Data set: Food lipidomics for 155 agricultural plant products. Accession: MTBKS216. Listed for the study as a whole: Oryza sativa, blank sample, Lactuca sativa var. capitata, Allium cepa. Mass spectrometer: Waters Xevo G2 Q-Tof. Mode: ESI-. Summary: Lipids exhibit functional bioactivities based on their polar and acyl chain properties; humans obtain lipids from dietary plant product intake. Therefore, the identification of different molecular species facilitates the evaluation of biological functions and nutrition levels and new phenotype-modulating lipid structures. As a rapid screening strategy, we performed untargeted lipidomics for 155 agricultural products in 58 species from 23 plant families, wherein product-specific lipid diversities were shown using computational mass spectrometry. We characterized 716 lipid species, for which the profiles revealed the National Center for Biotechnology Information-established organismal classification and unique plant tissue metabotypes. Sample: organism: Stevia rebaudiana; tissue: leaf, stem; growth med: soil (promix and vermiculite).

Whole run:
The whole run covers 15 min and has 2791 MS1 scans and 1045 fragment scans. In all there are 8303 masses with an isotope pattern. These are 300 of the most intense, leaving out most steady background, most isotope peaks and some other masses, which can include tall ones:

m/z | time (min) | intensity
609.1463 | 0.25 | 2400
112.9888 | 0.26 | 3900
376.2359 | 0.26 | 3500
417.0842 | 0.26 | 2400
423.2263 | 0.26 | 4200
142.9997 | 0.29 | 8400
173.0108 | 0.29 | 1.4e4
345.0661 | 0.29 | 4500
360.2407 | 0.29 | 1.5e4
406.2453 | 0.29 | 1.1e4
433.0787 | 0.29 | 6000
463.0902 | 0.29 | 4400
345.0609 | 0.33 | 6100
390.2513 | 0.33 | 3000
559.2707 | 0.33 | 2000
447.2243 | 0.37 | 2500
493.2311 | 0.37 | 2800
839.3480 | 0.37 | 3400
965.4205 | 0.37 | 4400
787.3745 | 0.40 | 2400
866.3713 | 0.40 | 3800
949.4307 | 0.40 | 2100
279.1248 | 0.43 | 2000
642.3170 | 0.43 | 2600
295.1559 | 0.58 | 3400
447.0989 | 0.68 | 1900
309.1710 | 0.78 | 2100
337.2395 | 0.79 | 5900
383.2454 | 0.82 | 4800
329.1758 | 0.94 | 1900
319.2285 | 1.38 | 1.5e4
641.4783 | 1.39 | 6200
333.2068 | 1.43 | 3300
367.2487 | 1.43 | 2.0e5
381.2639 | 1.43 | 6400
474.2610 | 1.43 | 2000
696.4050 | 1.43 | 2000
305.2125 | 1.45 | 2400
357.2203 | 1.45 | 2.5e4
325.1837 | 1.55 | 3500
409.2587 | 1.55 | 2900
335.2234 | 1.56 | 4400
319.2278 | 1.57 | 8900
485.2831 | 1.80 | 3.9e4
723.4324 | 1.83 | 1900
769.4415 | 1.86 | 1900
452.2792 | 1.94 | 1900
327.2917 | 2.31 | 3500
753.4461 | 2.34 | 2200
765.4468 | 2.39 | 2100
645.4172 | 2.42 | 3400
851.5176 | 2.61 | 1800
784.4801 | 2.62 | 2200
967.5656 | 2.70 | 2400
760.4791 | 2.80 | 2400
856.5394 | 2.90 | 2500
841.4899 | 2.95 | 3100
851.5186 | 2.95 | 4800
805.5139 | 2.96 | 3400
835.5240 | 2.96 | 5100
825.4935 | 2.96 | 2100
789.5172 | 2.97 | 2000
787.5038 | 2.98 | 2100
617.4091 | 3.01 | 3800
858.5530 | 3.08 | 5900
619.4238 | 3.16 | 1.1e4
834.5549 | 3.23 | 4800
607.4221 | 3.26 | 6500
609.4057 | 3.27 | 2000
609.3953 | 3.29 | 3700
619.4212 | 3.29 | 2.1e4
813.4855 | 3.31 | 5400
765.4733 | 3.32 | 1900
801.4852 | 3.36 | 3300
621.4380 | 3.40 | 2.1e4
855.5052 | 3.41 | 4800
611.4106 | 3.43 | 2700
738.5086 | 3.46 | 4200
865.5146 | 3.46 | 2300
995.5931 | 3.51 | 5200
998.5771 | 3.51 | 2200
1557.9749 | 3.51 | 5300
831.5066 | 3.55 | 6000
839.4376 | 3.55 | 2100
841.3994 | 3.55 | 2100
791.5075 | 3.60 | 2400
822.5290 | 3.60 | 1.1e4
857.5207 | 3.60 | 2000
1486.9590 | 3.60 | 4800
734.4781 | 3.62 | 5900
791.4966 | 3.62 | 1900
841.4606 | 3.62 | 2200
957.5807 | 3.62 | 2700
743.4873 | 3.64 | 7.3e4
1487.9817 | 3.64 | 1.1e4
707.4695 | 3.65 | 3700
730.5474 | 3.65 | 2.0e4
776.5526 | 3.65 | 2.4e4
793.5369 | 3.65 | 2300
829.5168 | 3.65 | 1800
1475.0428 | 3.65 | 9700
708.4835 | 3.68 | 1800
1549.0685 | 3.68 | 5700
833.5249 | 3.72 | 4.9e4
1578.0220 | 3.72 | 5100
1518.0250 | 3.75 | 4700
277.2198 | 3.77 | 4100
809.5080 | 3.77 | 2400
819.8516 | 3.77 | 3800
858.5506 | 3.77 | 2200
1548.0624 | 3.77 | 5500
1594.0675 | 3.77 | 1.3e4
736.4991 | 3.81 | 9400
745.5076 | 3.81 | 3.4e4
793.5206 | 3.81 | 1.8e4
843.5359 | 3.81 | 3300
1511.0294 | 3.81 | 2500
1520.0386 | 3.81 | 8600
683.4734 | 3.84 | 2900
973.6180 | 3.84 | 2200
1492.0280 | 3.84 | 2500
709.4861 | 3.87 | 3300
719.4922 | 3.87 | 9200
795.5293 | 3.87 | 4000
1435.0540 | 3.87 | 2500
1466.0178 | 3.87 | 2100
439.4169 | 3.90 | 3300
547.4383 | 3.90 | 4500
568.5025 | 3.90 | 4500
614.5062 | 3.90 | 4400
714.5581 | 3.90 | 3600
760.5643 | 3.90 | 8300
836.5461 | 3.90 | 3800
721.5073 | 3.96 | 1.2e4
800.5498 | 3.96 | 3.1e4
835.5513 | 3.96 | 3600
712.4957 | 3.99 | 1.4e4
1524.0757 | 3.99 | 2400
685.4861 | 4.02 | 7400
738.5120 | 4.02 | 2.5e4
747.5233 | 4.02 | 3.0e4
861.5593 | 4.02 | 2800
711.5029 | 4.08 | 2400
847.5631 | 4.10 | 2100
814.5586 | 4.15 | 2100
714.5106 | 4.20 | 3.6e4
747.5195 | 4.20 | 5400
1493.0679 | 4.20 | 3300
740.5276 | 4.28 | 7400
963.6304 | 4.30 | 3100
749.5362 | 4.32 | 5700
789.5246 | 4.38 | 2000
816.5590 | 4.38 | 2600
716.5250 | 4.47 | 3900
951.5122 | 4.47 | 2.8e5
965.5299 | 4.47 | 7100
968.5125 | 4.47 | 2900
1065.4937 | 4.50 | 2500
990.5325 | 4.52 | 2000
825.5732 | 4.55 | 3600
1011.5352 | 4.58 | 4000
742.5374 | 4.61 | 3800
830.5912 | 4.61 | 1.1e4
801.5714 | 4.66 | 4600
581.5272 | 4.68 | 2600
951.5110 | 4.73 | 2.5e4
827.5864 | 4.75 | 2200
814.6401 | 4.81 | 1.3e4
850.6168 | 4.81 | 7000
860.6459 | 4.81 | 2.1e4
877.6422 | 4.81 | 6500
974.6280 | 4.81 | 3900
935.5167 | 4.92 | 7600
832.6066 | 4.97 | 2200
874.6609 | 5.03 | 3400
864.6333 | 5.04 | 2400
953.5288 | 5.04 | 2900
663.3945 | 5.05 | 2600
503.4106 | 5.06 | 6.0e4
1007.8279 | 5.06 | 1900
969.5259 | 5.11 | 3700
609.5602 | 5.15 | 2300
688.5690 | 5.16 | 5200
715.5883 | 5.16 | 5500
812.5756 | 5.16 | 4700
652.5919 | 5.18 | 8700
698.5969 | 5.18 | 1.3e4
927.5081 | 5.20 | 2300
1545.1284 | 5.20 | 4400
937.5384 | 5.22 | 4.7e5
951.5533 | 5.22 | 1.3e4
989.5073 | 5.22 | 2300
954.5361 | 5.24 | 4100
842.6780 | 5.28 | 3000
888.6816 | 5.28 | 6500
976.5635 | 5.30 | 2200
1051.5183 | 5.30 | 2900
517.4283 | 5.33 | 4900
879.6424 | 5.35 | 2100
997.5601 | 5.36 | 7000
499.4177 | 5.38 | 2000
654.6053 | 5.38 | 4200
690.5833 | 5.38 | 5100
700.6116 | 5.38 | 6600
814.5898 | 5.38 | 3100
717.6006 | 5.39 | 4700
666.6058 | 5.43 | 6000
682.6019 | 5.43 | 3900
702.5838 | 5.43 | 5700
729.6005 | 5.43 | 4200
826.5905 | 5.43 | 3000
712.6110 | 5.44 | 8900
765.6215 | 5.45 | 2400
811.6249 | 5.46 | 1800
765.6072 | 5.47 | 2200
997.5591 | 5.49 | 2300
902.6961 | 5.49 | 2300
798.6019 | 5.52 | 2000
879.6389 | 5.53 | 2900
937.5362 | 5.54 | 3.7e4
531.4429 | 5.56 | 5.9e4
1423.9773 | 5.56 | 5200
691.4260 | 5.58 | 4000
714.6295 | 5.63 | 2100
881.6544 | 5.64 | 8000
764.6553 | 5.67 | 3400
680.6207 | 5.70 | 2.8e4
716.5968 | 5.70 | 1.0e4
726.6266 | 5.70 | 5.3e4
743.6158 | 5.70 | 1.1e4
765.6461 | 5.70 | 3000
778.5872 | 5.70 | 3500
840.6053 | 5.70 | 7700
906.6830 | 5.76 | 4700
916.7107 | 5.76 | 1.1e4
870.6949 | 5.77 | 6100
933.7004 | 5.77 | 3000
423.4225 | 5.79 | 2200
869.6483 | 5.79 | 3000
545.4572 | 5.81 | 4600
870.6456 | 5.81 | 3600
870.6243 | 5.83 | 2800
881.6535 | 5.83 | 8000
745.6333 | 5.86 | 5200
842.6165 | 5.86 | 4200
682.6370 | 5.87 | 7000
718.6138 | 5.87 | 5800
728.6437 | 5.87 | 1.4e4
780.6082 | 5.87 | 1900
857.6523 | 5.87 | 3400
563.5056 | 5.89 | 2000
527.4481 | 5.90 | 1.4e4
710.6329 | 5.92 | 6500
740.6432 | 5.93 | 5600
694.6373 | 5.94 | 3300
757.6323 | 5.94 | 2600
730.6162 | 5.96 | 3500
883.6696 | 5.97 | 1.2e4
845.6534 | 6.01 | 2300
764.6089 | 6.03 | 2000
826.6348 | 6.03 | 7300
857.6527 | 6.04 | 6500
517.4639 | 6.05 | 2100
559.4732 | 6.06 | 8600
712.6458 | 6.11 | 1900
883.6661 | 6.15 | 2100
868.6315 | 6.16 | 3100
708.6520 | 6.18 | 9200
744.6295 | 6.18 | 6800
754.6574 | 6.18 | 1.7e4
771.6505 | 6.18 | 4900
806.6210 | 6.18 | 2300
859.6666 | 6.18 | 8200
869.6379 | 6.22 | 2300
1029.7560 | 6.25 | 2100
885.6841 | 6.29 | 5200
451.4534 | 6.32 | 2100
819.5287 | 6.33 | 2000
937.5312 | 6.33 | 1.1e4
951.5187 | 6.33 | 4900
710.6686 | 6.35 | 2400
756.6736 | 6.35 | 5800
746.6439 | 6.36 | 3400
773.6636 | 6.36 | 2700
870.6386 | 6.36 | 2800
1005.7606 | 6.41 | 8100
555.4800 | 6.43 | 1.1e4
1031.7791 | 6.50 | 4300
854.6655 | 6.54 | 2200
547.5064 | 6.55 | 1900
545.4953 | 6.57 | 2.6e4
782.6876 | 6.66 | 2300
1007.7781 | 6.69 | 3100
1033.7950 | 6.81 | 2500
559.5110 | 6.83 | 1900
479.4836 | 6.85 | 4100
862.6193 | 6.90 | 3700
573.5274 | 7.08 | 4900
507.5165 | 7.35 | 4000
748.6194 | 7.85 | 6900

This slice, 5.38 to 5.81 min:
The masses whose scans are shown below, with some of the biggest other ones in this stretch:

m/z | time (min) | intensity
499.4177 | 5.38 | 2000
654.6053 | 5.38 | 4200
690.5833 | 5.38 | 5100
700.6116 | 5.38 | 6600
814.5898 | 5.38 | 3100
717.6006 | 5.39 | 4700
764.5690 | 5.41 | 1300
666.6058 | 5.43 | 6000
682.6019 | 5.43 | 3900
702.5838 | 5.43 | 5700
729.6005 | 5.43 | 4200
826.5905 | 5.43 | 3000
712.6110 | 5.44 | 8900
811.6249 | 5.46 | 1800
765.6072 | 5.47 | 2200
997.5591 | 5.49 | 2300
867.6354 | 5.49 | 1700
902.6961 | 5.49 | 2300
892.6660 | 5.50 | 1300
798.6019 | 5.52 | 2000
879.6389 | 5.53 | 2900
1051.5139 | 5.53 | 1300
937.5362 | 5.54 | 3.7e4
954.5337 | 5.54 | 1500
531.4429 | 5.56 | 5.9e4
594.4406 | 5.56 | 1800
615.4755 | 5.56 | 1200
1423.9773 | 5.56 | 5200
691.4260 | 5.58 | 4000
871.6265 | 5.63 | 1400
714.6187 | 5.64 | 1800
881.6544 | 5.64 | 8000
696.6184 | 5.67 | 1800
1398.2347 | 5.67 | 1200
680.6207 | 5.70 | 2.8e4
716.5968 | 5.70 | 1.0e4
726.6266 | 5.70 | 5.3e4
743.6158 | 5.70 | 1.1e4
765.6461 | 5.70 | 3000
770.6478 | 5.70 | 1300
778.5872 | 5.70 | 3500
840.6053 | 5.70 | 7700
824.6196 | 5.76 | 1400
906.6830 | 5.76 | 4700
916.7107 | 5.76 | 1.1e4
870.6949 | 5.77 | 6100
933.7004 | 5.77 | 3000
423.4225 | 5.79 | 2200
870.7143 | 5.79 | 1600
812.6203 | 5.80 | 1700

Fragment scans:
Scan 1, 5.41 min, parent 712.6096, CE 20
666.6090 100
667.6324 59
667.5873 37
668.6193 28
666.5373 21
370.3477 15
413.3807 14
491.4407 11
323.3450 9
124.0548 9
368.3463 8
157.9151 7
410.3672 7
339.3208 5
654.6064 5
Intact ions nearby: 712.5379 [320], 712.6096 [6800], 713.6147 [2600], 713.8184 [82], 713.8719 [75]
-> Composition C42H82NO7-; not identified further. (p = 0.90).
Annotated peaks:
370.3477 C26H44N-
410.3672 C25H48NO3-
654.6064 C40H80NO5-
666.6090 C41H80NO5-
667.5873 C41H79O6-
668.6193 C41H82NO5-

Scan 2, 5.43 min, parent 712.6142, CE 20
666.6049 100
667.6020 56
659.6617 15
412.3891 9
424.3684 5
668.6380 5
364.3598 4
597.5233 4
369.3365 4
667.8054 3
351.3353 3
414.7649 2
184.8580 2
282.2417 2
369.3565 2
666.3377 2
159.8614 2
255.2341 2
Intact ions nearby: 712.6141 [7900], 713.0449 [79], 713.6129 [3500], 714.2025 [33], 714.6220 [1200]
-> Composition C42H82NO7-; not identified further. (p = 1.00).
Annotated peaks:
666.6049 C41H80NO5-

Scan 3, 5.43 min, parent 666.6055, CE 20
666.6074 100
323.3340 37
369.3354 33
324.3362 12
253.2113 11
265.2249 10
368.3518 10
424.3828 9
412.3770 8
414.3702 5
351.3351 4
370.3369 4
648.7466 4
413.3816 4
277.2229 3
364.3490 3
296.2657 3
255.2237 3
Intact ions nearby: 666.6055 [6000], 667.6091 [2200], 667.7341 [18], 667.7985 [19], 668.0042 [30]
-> Elutes with scan 1, and together they fit one molecule, C41H81NO5, as [M+HCOO]- there and [M-H]- here. Tentatively the lipid Cer 41:1;O4 (C41H81NO5, [M-H]-). Another ion of the same compound would help confirm this. (p = 0.62).
Annotated peaks:
323.3340 C22H43O-
368.3518 C23H46NO2-
369.3354 C23H45O3-
412.3770 C25H50NO3-
424.3828 C26H50NO3-
666.6074 C41H80NO5- precursor

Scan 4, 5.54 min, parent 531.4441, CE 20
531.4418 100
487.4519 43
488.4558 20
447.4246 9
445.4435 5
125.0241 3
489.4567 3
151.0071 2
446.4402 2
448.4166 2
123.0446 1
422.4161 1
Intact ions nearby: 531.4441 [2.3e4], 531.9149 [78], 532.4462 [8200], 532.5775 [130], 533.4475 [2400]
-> C34H59O4-; most likely C34H60O4 as [M-H]-. No structure assigned. (p = 0.90). Class: Organooxygen compounds.
Chance of each structure for C34H60O4 [M-H]-:
0.11 CCCCCCCCCCCCCCCCCCCCCCCCCCCC(=O)c1c(O)cc(O)cc1O (in silico)
0.89 other
Annotated peaks:
125.0241 C6H5O3-
445.4435 C31H57O-
447.4246 C30H55O2-
487.4519 C33H59O2-
531.4418 C34H59O4- precursor

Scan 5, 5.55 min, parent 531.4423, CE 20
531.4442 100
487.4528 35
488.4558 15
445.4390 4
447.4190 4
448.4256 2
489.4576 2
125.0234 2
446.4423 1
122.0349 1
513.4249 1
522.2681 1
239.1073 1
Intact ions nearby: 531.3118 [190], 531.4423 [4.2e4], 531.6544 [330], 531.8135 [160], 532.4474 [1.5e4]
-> C34H59O4-; most likely C34H60O4 as [M-H]-. No structure assigned. (p = 0.90).
Chance of each structure for C34H60O4 [M-H]-:
0.11 CCCCCCCCCCCCCCCCCCCCCCCCCCCC(=O)c1c(O)cc(O)cc1O (in silico)
0.89 other
Annotated peaks:
125.0234 C6H5O3-
445.4390 C31H57O-
447.4190 C30H55O2-
487.4528 C33H59O2-
531.4442 C34H59O4- precursor

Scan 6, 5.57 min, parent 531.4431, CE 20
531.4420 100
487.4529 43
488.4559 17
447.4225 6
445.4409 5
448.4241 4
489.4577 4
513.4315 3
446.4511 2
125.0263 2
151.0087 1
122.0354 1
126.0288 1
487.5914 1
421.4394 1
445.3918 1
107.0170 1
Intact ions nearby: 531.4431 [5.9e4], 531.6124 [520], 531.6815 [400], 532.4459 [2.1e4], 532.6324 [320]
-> C34H59O4-; most likely C34H60O4 as [M-H]-. No structure assigned. (p = 0.90).
Chance of each structure for C34H60O4 [M-H]-:
0.11 CCCCCCCCCCCCCCCCCCCCCCCCCCCC(=O)c1c(O)cc(O)cc1O (in silico)
0.89 other
Annotated peaks:
445.4409 C31H57O-
447.4225 C30H55O2-
487.4529 C33H59O2-
513.4315 C34H57O3-
531.4420 C34H59O4- precursor

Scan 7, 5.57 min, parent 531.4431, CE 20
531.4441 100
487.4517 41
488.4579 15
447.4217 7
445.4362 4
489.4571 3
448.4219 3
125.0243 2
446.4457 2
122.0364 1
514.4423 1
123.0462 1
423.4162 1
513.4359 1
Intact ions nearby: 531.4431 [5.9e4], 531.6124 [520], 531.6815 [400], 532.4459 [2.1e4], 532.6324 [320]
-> C34H59O4-; most likely C34H60O4 as [M-H]-. No structure assigned. (p = 0.90). Class: Organooxygen compounds.
Chance of each structure for C34H60O4 [M-H]-:
0.11 CCCCCCCCCCCCCCCCCCCCCCCCCCCC(=O)c1c(O)cc(O)cc1O (in silico)
0.89 other
Annotated peaks:
125.0243 C6H5O3-
447.4217 C30H55O2-
487.4517 C33H59O2-
531.4441 C34H59O4- precursor

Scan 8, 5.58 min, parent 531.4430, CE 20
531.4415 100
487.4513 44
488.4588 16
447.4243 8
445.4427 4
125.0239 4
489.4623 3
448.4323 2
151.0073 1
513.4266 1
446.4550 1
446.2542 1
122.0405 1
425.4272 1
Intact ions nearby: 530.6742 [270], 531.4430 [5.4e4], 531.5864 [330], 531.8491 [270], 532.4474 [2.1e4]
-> C34H59O4-; most likely C34H60O4 as [M-H]-. No structure assigned. (p = 0.90).
Chance of each structure for C34H60O4 [M-H]-:
0.11 CCCCCCCCCCCCCCCCCCCCCCCCCCCC(=O)c1c(O)cc(O)cc1O (in silico)
0.89 other
Annotated peaks:
125.0239 C6H5O3-
445.4427 C31H57O-
447.4243 C30H55O2-
487.4513 C33H59O2-
531.4415 C34H59O4- precursor

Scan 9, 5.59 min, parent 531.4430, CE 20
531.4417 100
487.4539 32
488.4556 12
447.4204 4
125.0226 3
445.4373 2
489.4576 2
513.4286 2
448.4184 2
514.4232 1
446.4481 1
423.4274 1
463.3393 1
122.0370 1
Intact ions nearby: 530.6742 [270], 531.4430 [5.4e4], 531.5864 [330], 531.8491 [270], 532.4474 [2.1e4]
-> C34H59O4-; most likely C34H60O4 as [M-H]-. No structure assigned. (p = 0.90).
Chance of each structure for C34H60O4 [M-H]-:
0.11 CCCCCCCCCCCCCCCCCCCCCCCCCCCC(=O)c1c(O)cc(O)cc1O (in silico)
0.89 other
Annotated peaks:
447.4204 C30H55O2-
487.4539 C33H59O2-
513.4286 C34H57O3-
531.4417 C34H59O4- precursor

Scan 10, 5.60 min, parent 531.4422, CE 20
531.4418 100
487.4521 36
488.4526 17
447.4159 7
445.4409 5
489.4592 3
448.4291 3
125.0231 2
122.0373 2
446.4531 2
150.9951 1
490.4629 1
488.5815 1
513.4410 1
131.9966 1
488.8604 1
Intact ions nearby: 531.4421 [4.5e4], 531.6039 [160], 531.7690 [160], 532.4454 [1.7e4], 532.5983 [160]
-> C34H59O4-; most likely C34H60O4 as [M-H]-. No structure assigned. (p = 0.90).
Chance of each structure for C34H60O4 [M-H]-:
0.11 CCCCCCCCCCCCCCCCCCCCCCCCCCCC(=O)c1c(O)cc(O)cc1O (in silico)
0.89 other
Annotated peaks:
445.4409 C31H57O-
487.4521 C33H59O2-
531.4418 C34H59O4- precursor

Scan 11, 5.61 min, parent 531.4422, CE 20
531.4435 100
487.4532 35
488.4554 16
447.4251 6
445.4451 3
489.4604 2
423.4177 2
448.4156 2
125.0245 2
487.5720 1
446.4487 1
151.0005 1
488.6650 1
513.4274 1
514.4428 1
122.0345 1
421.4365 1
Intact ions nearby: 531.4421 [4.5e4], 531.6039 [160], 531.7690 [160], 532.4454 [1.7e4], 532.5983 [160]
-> C34H59O4-; most likely C34H60O4 as [M-H]-. No structure assigned. (p = 0.90).
Chance of each structure for C34H60O4 [M-H]-:
0.11 CCCCCCCCCCCCCCCCCCCCCCCCCCCC(=O)c1c(O)cc(O)cc1O (in silico)
0.89 other
Annotated peaks:
125.0245 C6H5O3-
445.4451 C31H57O-
447.4251 C30H55O2-
487.4532 C33H59O2-
531.4435 C34H59O4- precursor

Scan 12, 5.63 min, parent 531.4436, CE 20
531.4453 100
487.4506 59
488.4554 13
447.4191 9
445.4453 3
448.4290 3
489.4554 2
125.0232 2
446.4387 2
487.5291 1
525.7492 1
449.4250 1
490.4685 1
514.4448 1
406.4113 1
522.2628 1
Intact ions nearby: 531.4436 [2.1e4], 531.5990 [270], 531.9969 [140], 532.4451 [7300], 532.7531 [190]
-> C34H59O4-; most likely C34H60O4 as [M-H]-. No structure assigned. (p = 0.90). Class: Organooxygen compounds.
Chance of each structure for C34H60O4 [M-H]-:
0.11 CCCCCCCCCCCCCCCCCCCCCCCCCCCC(=O)c1c(O)cc(O)cc1O (in silico)
0.89 other
Annotated peaks:
445.4453 C31H57O-
447.4191 C30H55O2-
487.4506 C33H59O2-
531.4453 C34H59O4- precursor

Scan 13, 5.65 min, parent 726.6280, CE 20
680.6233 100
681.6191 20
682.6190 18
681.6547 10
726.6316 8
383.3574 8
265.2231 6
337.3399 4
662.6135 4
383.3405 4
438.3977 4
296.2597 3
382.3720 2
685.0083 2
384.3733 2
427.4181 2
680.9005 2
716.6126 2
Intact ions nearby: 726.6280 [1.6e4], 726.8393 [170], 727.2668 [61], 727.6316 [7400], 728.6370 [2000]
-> Composition C43H84NO7-; not identified further. (p = 1.00). Class: Sphingolipids.
Annotated peaks:
680.6233 C42H82NO5-
726.6316 C43H84NO7- precursor

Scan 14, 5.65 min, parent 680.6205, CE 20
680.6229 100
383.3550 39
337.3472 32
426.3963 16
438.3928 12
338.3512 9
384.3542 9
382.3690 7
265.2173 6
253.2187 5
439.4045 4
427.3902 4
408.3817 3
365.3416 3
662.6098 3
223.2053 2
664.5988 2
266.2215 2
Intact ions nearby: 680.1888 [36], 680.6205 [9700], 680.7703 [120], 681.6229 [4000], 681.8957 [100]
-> Appears at about the same time as scan 13, and together they fit one molecule, C42H83NO5, as [M+HCOO]- there and [M-H]- here. That would make the ion C42H82NO5-.
Annotated peaks:
223.2053 C15H27O-
253.2187 C16H29O2-
265.2173 C17H29O2-
337.3472 C23H45O-
365.3416 C24H45O2-
382.3690 C24H48NO2-
383.3550 C24H47O3-
426.3963 C26H52NO3-
438.3928 C27H52NO3-
662.6098 C42H80NO4-
680.6229 C42H82NO5- precursor

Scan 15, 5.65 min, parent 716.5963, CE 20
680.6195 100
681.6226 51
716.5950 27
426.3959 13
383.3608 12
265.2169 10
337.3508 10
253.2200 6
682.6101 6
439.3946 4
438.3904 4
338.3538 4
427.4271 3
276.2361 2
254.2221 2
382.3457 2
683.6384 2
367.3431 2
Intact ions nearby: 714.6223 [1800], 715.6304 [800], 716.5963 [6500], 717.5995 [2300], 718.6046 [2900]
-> Appears at about the same time as scan 14, and the two masses fit one molecule, C42H83NO5, as [M-H]- there and [M+Cl]- here. That would make the ion C42H83ClNO5-.
Annotated peaks:
253.2200 C16H29O2-
265.2169 C17H29O2-
337.3508 C23H45O-
426.3959 C26H52NO3-
438.3904 C28H53ClN-
680.6195 C42H82NO5-
716.5950 C42H83ClNO5- precursor

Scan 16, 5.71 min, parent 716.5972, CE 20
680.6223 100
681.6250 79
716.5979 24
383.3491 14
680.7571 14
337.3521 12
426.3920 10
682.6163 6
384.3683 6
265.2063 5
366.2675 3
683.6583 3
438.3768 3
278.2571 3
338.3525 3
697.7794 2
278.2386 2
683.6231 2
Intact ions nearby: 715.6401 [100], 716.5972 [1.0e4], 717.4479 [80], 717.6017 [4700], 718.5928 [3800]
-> Elutes with scan 14, and together they fit one molecule, C42H83NO5, as [M-H]- there and [M+Cl]- here. So this ion is probably C42H83ClNO5-.
Annotated peaks:
383.3491 C25H48Cl-
426.3920 C27H53ClN-
680.6223 C42H82NO5-
716.5979 C42H83ClNO5- precursor

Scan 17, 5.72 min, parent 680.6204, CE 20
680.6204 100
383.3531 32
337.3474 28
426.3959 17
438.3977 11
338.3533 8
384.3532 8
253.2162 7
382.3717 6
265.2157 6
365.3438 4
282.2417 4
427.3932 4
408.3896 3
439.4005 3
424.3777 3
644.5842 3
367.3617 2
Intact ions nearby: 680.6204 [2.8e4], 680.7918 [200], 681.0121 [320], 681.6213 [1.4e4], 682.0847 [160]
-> Comes out with scan 13, and the two masses fit one molecule, C42H83NO5, as [M+HCOO]- there and [M-H]- here. So this ion is probably C42H82NO5-.
Annotated peaks:
253.2162 C16H29O2-
265.2157 C17H29O2-
337.3474 C23H45O-
365.3438 C24H45O2-
367.3617 C24H47O2-
382.3717 C24H48NO2-
383.3531 C24H47O3-
424.3777 C26H50NO3-
426.3959 C26H52NO3-
438.3977 C27H52NO3-
680.6204 C42H82NO5- precursor

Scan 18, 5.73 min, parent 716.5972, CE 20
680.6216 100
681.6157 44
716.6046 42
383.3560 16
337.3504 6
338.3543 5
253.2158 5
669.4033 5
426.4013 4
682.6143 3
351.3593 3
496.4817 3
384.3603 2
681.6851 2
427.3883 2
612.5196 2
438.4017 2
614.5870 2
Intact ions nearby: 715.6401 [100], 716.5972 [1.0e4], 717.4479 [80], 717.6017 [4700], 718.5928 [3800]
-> Comes out with scan 14, and together they fit one molecule, C42H83NO5, as [M-H]- there and [M+Cl]- here. The ion is then C42H83ClNO5-.
Annotated peaks:
253.2158 C16H29O2-
337.3504 C23H45O-
383.3560 C24H47O3-
680.6216 C42H82NO5-
716.6046 C42H83ClNO5- precursor

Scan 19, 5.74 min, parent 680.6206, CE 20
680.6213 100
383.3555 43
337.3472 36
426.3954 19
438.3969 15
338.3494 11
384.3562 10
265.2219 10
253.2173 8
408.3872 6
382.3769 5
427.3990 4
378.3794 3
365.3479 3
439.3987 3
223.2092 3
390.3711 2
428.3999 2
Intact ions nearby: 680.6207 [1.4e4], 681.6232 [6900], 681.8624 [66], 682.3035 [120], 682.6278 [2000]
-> Appears at about the same time as scan 13, and the two masses fit one molecule, C42H83NO5, as [M+HCOO]- there and [M-H]- here. The ion is then C42H82NO5-.
Annotated peaks:
223.2092 C15H27O-
253.2173 C16H29O2-
337.3472 C23H45O-
383.3555 C24H47O3-
408.3872 C26H50NO2-
426.3954 C26H52NO3-
438.3969 C27H52NO3-
680.6213 C42H82NO5- precursor

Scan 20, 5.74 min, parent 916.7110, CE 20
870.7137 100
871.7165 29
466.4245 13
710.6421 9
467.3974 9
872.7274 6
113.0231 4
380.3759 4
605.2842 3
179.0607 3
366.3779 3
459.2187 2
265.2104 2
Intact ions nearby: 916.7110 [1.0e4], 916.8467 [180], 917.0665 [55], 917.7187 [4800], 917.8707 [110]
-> Composition C51H98NO12-; not identified further. (p = 1.00).
Annotated peaks:
466.4245 C29H56NO3-
870.7137 C50H96NO10-
872.7274 C50H98NO10-

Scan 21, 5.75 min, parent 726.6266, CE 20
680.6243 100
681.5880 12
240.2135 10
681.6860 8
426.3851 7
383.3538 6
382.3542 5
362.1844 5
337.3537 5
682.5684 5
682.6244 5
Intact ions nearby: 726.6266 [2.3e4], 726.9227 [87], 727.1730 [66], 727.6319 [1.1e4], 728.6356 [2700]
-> Elutes with scan 14, and the two masses fit one molecule, C42H83NO5, as [M-H]- there and [M+HCOO]- here. That would make the ion C43H84NO7-.
Annotated peaks:
383.3538 C24H47O3-
680.6243 C42H82NO5-
682.5684 C40H76NO7-

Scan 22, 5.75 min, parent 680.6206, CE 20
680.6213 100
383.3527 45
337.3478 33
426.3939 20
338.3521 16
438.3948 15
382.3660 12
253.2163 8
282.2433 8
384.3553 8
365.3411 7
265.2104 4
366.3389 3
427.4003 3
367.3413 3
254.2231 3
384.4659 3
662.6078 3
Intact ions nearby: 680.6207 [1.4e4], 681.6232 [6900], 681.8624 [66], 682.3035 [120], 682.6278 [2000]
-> Appears at about the same time as scan 13, and together they fit one molecule, C42H83NO5, as [M+HCOO]- there and [M-H]- here. So this ion is probably C42H82NO5-.
Annotated peaks:
253.2163 C16H29O2-
282.2433 C17H32NO2-
337.3478 C23H45O-
365.3411 C24H45O2-
366.3389 C23H44NO2-
367.3413 C27H43-
383.3527 C24H47O3-
426.3939 C26H52NO3-
438.3948 C27H52NO3-
662.6078 C42H80NO4-
680.6213 C42H82NO5- precursor

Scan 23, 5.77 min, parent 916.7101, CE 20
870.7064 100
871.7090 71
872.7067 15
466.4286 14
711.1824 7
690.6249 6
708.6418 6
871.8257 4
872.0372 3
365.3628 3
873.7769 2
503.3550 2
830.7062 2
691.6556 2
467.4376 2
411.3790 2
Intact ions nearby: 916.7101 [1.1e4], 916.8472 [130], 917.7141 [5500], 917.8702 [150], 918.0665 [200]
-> Composition C51H98NO12-; not identified further. (p = 1.00). Class: Sphingolipids.
Annotated peaks:
466.4286 C29H56NO3-
690.6249 C40H84NO7-
870.7064 C50H96NO10-

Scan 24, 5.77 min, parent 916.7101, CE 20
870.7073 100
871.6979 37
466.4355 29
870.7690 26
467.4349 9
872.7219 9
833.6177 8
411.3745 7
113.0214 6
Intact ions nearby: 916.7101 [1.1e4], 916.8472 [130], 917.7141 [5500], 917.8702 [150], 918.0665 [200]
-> Composition C51H98NO12-; not identified further. (p = 1.00).
Annotated peaks:
870.7073 C50H96NO10-
871.6979 C50H95O11-
872.7219 C50H98NO10-

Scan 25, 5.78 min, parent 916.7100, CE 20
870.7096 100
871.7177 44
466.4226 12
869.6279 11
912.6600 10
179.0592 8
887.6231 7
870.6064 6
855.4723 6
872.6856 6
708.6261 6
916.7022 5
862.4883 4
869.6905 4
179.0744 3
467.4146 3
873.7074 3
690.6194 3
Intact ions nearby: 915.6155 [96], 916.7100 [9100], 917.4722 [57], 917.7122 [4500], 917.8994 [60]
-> Composition C51H98NO12-; not identified further. (p = 1.00).
Annotated peaks:
870.7096 C50H96NO10-
872.6856 C49H94NO11-
916.7022 C51H98NO12- precursor

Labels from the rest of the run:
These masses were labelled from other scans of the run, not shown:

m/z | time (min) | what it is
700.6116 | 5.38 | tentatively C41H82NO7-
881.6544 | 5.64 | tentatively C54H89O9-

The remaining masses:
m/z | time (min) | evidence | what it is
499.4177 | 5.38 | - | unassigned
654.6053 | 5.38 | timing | probably [M-H]- of the molecule that gives 700.6116 (tentatively C40H81NO5)
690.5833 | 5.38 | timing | probably [M+Cl]- of the molecule that gives 700.6116 (tentatively C40H81NO5)
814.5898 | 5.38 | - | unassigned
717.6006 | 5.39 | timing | probably [M+NO3]- of the molecule that gives 700.6116 (tentatively C40H81NO5)
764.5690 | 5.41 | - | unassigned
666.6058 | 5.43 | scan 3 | tentatively Cer 41:1;O4, C41H81NO5 [M-H]-
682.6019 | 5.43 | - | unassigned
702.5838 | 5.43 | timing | probably [M+Cl]- of the molecule that gives 666.6058 (tentatively Cer 41:1;O4)
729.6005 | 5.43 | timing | probably [M+NO3]- of the molecule that gives 666.6058 (tentatively Cer 41:1;O4)
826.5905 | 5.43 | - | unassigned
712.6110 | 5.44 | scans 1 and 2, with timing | probably [M+HCOO]- of the molecule that gives 666.6058 (tentatively Cer 41:1;O4)
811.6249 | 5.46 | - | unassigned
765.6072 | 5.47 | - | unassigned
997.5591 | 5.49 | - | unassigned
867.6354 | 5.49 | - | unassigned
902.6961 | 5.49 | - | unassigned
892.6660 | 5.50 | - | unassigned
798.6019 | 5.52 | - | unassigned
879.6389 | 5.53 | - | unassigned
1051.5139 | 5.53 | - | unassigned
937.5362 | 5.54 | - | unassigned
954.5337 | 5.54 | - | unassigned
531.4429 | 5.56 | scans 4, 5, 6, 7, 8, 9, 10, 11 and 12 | probably C34H60O4 [M-H]-
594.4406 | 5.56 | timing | probably [M+NO3]- of the molecule that gives 531.4429 (C34H60O4)
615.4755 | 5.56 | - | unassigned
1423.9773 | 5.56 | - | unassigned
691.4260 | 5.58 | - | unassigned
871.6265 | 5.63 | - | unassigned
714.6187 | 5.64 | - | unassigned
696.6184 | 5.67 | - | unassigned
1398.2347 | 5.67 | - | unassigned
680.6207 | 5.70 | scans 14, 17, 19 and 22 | probably C42H83NO5 [M-H]-
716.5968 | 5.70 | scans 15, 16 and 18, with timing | probably [M+Cl]- of the molecule that gives 680.6207 (C42H83NO5)
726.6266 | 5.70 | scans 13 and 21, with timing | probably [M+HCOO]- of the molecule that gives 680.6207 (C42H83NO5)
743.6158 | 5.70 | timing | probably [M+NO3]- of the molecule that gives 680.6207 (C42H83NO5)
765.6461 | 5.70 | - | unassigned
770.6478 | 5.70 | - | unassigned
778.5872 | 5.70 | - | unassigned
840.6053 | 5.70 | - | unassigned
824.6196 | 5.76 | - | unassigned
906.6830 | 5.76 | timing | probably [M+Cl]- of the molecule that gives 916.7107 (C50H97NO10)
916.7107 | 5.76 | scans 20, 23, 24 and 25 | C51H98NO12-, which with 906.6830, 933.7004 and 870.7143 fits [M+HCOO]- of C50H97NO10
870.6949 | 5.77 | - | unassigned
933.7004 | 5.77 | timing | probably [M+NO3]- of the molecule that gives 916.7107 (C50H97NO10)
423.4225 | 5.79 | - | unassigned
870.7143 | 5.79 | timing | probably an in-source fragment of the molecule that gives 916.7107 (C50H97NO10)
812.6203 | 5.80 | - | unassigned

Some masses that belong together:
- At 5.38 min, 4 masses probably come from one molecule, C40H81NO5: 700.6116 [M+HCOO]-, 654.6053 [M-H]-, 690.5833 [M+Cl]- and 717.6006 [M+NO3]-.
- At 5.43 min, 4 masses probably come from one molecule, tentatively Cer 41:1;O4 (C41H81NO5): 666.6058 [M-H]-, 712.6110 [M+HCOO]-, 702.5838 [M+Cl]- and 729.6005 [M+NO3]-.
- At 5.56 min, 2 masses probably come from one molecule, C34H60O4: 531.4429 [M-H]- and 594.4406 [M+NO3]-.
- At 5.70 min, 4 masses probably come from one molecule, C42H83NO5: 680.6207 [M-H]-, 726.6266 [M+HCOO]-, 716.5968 [M+Cl]- and 743.6158 [M+NO3]-.
- At 5.76 min, 4 masses probably come from one molecule, C50H97NO10: 916.7107 [M+HCOO]-, 906.6830 [M+Cl]-, 933.7004 [M+NO3]- and 870.7143 fragment.